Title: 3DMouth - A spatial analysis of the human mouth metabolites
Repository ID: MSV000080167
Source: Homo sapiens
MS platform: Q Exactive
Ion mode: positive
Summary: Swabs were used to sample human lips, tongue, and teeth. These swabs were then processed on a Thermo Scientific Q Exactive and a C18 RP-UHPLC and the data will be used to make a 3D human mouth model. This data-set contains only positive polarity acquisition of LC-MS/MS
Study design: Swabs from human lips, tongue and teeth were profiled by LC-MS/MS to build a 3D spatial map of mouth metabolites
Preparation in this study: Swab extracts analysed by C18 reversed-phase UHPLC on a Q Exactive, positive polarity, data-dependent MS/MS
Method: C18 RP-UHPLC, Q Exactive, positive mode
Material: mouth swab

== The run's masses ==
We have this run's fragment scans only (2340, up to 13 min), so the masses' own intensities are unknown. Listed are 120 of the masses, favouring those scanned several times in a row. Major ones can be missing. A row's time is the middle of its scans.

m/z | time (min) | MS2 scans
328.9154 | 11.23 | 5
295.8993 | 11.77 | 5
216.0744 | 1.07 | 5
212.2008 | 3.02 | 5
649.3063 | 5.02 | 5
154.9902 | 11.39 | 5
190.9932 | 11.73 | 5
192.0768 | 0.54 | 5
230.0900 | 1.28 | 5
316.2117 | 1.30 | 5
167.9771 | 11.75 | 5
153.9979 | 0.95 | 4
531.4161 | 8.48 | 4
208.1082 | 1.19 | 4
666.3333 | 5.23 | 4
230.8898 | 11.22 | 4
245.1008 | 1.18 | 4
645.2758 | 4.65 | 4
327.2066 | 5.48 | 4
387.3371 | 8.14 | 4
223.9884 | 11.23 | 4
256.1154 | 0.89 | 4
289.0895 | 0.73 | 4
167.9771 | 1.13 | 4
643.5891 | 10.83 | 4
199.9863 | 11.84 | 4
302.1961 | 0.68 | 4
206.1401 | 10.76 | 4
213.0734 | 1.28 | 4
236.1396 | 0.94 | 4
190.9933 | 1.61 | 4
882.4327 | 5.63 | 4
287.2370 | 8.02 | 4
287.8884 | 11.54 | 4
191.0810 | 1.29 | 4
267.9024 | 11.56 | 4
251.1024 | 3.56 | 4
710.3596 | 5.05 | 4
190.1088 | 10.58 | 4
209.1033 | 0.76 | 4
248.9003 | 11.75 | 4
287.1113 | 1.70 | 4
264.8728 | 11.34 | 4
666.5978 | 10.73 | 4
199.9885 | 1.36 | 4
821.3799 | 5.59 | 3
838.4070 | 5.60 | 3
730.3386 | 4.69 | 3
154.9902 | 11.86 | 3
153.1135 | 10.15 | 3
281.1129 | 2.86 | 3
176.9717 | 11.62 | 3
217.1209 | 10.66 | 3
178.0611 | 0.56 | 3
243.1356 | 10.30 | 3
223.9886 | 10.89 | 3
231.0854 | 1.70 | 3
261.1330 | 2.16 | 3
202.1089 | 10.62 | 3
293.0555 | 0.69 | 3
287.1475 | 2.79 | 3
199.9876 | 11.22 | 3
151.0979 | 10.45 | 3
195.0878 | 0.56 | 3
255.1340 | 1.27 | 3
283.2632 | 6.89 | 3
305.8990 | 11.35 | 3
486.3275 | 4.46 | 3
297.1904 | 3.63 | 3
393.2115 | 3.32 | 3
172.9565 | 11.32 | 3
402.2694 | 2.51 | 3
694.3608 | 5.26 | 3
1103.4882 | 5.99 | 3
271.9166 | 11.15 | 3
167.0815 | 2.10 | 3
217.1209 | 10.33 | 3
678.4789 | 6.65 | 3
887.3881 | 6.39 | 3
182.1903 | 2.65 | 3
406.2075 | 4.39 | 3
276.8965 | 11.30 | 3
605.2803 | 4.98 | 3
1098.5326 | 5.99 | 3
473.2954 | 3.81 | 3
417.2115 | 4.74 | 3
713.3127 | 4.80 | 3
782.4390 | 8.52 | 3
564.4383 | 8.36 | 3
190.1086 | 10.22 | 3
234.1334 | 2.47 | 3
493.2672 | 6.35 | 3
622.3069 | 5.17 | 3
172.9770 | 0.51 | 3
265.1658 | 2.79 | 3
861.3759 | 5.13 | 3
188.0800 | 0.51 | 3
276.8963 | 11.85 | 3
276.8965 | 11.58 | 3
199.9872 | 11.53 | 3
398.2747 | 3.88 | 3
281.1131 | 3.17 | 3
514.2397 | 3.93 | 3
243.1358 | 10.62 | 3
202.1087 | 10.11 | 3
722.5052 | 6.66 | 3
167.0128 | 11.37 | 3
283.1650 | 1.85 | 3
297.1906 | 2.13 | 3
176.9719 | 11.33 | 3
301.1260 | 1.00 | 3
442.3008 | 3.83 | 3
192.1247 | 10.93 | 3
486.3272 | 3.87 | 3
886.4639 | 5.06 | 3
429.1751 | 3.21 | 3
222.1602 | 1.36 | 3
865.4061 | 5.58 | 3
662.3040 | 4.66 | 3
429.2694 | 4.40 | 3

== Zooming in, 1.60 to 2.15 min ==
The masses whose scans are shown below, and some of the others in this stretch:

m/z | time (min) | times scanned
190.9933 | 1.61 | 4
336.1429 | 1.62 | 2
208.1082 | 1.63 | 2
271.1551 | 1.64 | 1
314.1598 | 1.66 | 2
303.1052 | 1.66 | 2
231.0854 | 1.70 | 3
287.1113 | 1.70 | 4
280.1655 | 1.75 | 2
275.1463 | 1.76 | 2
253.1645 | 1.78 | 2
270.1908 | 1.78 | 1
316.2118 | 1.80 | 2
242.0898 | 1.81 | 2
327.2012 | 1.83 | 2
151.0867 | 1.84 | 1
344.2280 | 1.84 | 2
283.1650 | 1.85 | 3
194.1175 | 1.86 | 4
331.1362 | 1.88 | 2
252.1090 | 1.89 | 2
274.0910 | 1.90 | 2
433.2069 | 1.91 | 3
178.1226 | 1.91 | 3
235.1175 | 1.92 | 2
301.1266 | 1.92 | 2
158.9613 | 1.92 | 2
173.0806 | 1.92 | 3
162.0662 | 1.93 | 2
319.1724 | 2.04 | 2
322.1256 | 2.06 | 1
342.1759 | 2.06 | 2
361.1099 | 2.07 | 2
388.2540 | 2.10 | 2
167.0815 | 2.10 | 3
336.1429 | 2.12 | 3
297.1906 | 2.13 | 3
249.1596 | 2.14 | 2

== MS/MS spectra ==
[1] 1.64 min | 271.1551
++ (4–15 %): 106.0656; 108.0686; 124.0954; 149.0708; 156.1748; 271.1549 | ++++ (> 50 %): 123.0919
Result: Tentative composition C15H19N4O+. Confidence 0.54.
Ranked candidates for C15H18N4O [M+H]+:
  1,3-bis(5-amino-2-methylphenyl)urea, Cc1ccc(N)cc1NC(=O)Nc1cc(N)ccc1C: 23%
  1,3-bis(3-amino-4-methylphenyl)urea, Cc1ccc(NC(=O)Nc2ccc(C)c(N)c2)cc1N: 7%
  something else: 70%
Assigned peaks:
  106.0656 C7H8N+
  123.0919 C7H11N2+
  149.0708 C8H9N2O+
  271.1549 C15H19N4O+ (precursor)

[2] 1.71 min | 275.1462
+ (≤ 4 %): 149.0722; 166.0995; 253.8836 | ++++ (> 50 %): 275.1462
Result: The ion is C11H24NaO6+. Another ion of the same compound would help confirm this.

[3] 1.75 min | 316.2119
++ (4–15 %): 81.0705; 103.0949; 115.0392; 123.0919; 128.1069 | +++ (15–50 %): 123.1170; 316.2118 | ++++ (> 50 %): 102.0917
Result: C16H30NO5+; most likely C16H29NO5 as [M+H]+. No structure assigned. Confidence 0.92.
Ranked candidates for C16H29NO5 [M+H]+:
  COC(=O)CCC(=O)OCCN1C(C)(C)CC(O)CC1(C)C: 11%
  CC1(C)CC(OC(=O)CCCC(=O)O)CC(C)(C)N1CCO (in silico): 3%
  COC(=O)CCC(=O)OC1CC(C)(C)N(CCO)C(C)(C)C1 (in silico): 3%
  something else: 83%
Assigned peaks:
  81.0705 C6H9+
  102.0917 C5H12NO+
  115.0392 C5H7O3+
  123.1170 C9H15+
  128.1069 C7H14NO+
  316.2118 C16H30NO5+ (precursor)

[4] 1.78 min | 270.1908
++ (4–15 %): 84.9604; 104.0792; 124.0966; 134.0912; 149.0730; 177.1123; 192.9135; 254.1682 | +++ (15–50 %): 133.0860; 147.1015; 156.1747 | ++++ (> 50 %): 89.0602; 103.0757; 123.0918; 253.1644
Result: C11H24O6, seen as [M+NH4]+; assigned to 2,5,8,11,14-Pentaoxahexadecan-16-ol, COCCOCCOCCOCCOCCO. Confidence 0.91. Class: Organooxygen compounds.
Ranked candidates for C11H24O6 [M+NH4]+:
  2,5,8,11,14-Pentaoxahexadecan-16-ol, COCCOCCOCCOCCOCCO: 91%
  something else: 9%
Assigned peaks:
  89.0602 C4H9O2+
  103.0757 C5H11O2+
  133.0860 C6H13O3+
  147.1015 C7H15O3+
  156.1747 C10H22N+
  177.1123 C8H17O4+
  253.1644 C11H25O6+

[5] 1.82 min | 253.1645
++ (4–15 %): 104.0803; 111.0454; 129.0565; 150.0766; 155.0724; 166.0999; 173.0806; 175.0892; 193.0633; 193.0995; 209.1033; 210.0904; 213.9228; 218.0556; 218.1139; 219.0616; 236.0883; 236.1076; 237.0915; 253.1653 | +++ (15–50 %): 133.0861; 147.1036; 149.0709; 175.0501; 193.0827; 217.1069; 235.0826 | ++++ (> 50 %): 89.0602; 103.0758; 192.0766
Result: Appears at about the same time as scan 4, and together they fit one molecule, C11H24O6, as [M+NH4]+ there and [M+H]+ here. That would make the ion C11H25O6+.
Ranked candidates for C11H24O6 [M+H]+:
  2,5,8,11,14-Pentaoxahexadecan-16-ol, COCCOCCOCCOCCOCCO: 19%
  something else: 81%
Assigned peaks:
  89.0602 C4H9O2+
  103.0758 C5H11O2+
  111.0454 C6H7O2+
  133.0861 C6H13O3+
  173.0806 C8H13O4+
  209.1033 C8H17O6+
  253.1653 C11H25O6+ (precursor)

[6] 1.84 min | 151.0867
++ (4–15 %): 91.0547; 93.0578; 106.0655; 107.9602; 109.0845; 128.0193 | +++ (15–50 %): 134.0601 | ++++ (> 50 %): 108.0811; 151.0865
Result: The ion is C8H11N2O+. Confidence 1.00.
Assigned peaks:
  91.0547 C7H7+
  93.0578 C6H7N+•
  106.0655 C7H8N+
  108.0811 C7H10N+
  134.0601 C8H8NO+
  151.0865 C8H11N2O+ (precursor)

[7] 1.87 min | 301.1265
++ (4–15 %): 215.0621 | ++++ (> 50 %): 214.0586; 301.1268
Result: C13H18N4NaO3+; most likely C13H18N4O3 as [M+Na]+. No structure assigned. Another ion of the same compound would help confirm this. Confidence 0.74.
Assigned peaks:
  214.0586 C9H9N3NaO2+
  301.1268 C13H18N4NaO3+ (precursor)

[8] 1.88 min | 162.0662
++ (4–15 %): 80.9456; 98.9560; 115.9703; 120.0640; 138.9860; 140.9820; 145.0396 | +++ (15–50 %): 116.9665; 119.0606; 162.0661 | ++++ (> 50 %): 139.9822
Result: C8H8N3O+; most likely C8H7N3O as [M+H]+. No structure assigned. Some main peaks are unassigned, so the spectrum may be mixed.

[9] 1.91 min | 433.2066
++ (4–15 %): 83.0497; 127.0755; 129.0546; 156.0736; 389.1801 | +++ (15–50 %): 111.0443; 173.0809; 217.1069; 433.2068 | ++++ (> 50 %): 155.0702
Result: Tentatively 1,4,7,14,17,20-hexaoxacyclohexacosane-8,13,21,26-tetrone, O=C1CCCCC(=O)OCCOCCOC(=O)CCCCC(=O)OCCOCCO1 (C20H32O10, [M+H]+). Confidence 0.67.
Ranked candidates for C20H32O10 [M+H]+:
  1,4,7,14,17,20-hexaoxacyclohexacosane-8,13,21,26-tetrone, O=C1CCCCC(=O)OCCOCCOC(=O)CCCCC(=O)OCCOCCO1: 67%
  something else: 33%
Assigned peaks:
  83.0497 C5H7O+
  111.0443 C6H7O2+
  127.0755 C7H11O2+
  129.0546 C6H9O3+
  155.0702 C8H11O3+
  173.0809 C8H13O4+
  217.1069 C10H17O5+
  389.1801 C18H29O9+
  433.2068 C20H33O10+ (precursor)

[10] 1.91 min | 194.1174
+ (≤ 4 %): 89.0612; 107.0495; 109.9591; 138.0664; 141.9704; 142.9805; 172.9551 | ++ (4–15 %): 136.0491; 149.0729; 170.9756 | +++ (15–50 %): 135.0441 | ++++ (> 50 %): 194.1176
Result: The ion is C11H16NO2+. A better scan would help confirm this. Confidence 0.97.
Assigned peaks:
  107.0495 C7H7O+
  135.0441 C8H7O2+
  194.1176 C11H16NO2+ (precursor)

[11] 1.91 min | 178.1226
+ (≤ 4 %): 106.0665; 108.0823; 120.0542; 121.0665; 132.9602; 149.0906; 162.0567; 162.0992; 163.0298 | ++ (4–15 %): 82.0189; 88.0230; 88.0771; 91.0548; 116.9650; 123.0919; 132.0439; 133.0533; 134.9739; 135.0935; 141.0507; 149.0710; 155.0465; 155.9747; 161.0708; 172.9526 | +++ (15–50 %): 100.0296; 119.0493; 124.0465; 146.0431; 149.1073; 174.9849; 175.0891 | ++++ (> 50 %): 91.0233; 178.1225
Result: The ion is C11H16NO+. A better scan would help confirm this. Some main peaks are unassigned, so the spectrum may be mixed.

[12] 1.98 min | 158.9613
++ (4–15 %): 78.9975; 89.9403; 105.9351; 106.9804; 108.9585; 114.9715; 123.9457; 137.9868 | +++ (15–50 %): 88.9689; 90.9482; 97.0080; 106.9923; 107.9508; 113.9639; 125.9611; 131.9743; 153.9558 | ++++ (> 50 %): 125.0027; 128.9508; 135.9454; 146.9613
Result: Reads as salt cluster ion. Confidence 0.80.

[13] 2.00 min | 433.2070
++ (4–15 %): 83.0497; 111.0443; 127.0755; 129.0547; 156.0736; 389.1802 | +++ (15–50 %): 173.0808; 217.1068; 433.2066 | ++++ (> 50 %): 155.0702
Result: Tentatively 1,4,7,14,17,20-hexaoxacyclohexacosane-8,13,21,26-tetrone, O=C1CCCCC(=O)OCCOCCOC(=O)CCCCC(=O)OCCOCCO1 (C20H32O10, [M+H]+). Confidence 0.67. Class: Carboxylic acids and derivatives.
Ranked candidates for C20H32O10 [M+H]+:
  1,4,7,14,17,20-hexaoxacyclohexacosane-8,13,21,26-tetrone, O=C1CCCCC(=O)OCCOCCOC(=O)CCCCC(=O)OCCOCCO1: 67%
  something else: 33%
Assigned peaks:
  83.0497 C5H7O+
  111.0443 C6H7O2+
  127.0755 C7H11O2+
  129.0547 C6H9O3+
  155.0702 C8H11O3+
  173.0808 C8H13O4+
  217.1068 C10H17O5+
  389.1802 C18H29O9+
  433.2066 C20H33O10+ (precursor)

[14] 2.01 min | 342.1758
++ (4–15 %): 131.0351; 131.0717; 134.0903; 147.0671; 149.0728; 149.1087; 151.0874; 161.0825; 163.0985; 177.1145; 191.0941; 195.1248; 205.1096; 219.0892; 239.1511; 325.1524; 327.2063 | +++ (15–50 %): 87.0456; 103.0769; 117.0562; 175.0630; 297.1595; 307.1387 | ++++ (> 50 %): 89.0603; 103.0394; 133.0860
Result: C13H28NO9+; most likely C13H24O9 as [M+NH4]+. No structure assigned. Confidence 0.80.
Assigned peaks:
  89.0603 C4H9O2+
  103.0394 C4H7O3+
  131.0351 C5H7O4+
  131.0717 C6H11O3+
  133.0860 C6H13O3+
  175.0630 C10H9NO2+•
  191.0941 C11H13NO2+•
  205.1096 C12H15NO2+•
  239.1511 C10H23O6+
  307.1387 C13H23O8+
  325.1524 C13H25O9+

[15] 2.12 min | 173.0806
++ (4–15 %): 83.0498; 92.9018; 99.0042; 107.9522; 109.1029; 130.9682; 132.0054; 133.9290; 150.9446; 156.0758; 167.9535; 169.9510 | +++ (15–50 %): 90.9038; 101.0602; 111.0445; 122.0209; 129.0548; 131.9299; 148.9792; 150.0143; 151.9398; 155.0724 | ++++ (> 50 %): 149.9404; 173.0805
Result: The ion is C8H13O4+. Possibly formed in the source. Some main peaks are unassigned, so the spectrum may be mixed.

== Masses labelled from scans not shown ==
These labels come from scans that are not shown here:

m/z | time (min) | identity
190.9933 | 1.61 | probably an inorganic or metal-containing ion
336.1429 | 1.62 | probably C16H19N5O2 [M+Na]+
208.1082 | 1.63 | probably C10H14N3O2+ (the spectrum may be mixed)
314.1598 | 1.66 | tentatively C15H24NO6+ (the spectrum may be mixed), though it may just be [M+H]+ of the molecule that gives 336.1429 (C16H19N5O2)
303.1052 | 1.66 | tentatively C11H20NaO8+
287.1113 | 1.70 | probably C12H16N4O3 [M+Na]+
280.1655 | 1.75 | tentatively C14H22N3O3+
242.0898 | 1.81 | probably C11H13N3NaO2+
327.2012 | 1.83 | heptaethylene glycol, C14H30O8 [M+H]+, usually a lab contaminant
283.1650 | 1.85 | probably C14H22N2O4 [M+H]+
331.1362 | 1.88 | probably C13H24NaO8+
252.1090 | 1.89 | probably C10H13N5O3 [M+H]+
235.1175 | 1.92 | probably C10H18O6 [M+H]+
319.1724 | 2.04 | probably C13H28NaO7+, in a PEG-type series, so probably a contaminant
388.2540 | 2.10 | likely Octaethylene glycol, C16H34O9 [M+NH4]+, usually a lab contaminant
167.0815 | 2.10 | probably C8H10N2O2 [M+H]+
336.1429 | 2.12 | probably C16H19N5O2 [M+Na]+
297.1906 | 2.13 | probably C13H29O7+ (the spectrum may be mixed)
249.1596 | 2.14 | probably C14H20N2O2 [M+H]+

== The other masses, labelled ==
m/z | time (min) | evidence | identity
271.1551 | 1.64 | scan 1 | tentatively C15H19N4O+
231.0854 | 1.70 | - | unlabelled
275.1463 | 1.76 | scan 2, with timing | probably [M+Na]+ of the molecule that gives 270.1908 (2,5,8,11,14-Pentaoxahexadecan-16-ol), usually a lab contaminant
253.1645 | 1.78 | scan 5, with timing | probably [M+H]+ of the molecule that gives 270.1908 (2,5,8,11,14-Pentaoxahexadecan-16-ol), usually a lab contaminant
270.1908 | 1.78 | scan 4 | 2,5,8,11,14-Pentaoxahexadecan-16-ol, C11H24O6 [M+NH4]+, usually a lab contaminant
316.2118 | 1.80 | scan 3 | probably C16H29NO5 [M+H]+
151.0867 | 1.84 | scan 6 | C8H11N2O+
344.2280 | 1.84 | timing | probably [M+NH4]+ of the molecule that gives 327.2012 (heptaethylene glycol), usually a lab contaminant
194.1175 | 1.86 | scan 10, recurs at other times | probably C11H16NO2+ (perhaps background, or a peak's tail)
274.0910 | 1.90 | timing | probably [M+Na]+ of the molecule that gives 252.1090 (C10H13N5O3)
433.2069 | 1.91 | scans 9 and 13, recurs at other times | tentatively 1,4,7,14,17,20-hexaoxacyclohexacosane-8,13,21,26-tetrone, C20H32O10 [M+H]+, usually a lab contaminant (perhaps background, or a peak's tail)
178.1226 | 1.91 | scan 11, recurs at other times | probably C11H16NO+ (the spectrum may be mixed) (perhaps background, or a peak's tail)
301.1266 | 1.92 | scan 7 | probably C13H18N4O3 [M+Na]+
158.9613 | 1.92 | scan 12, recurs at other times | probably a salt cluster ion (perhaps background, or a peak's tail)
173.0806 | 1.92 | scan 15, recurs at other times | probably C8H13O4+ (the spectrum may be mixed) (perhaps background, or a peak's tail)
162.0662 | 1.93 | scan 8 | probably C8H7N3O [M+H]+ (the spectrum may be mixed)
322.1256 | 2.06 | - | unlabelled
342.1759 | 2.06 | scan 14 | probably C13H24O9 [M+NH4]+
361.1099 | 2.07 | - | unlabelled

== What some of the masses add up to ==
- At 1.78 min, 3 masses probably come from one molecule, 2,5,8,11,14-Pentaoxahexadecan-16-ol (C11H24O6), usually a lab contaminant: 270.1908 [M+NH4]+, 253.1645 [M+H]+ and 275.1463 [M+Na]+.
- At 1.83 min, 2 masses probably come from one molecule, heptaethylene glycol (C14H30O8), usually a lab contaminant: 327.2012 [M+H]+ and 344.2280 [M+NH4]+.
- At 1.89 min, 2 masses probably come from one molecule, C10H13N5O3: 252.1090 [M+H]+ and 274.0910 [M+Na]+.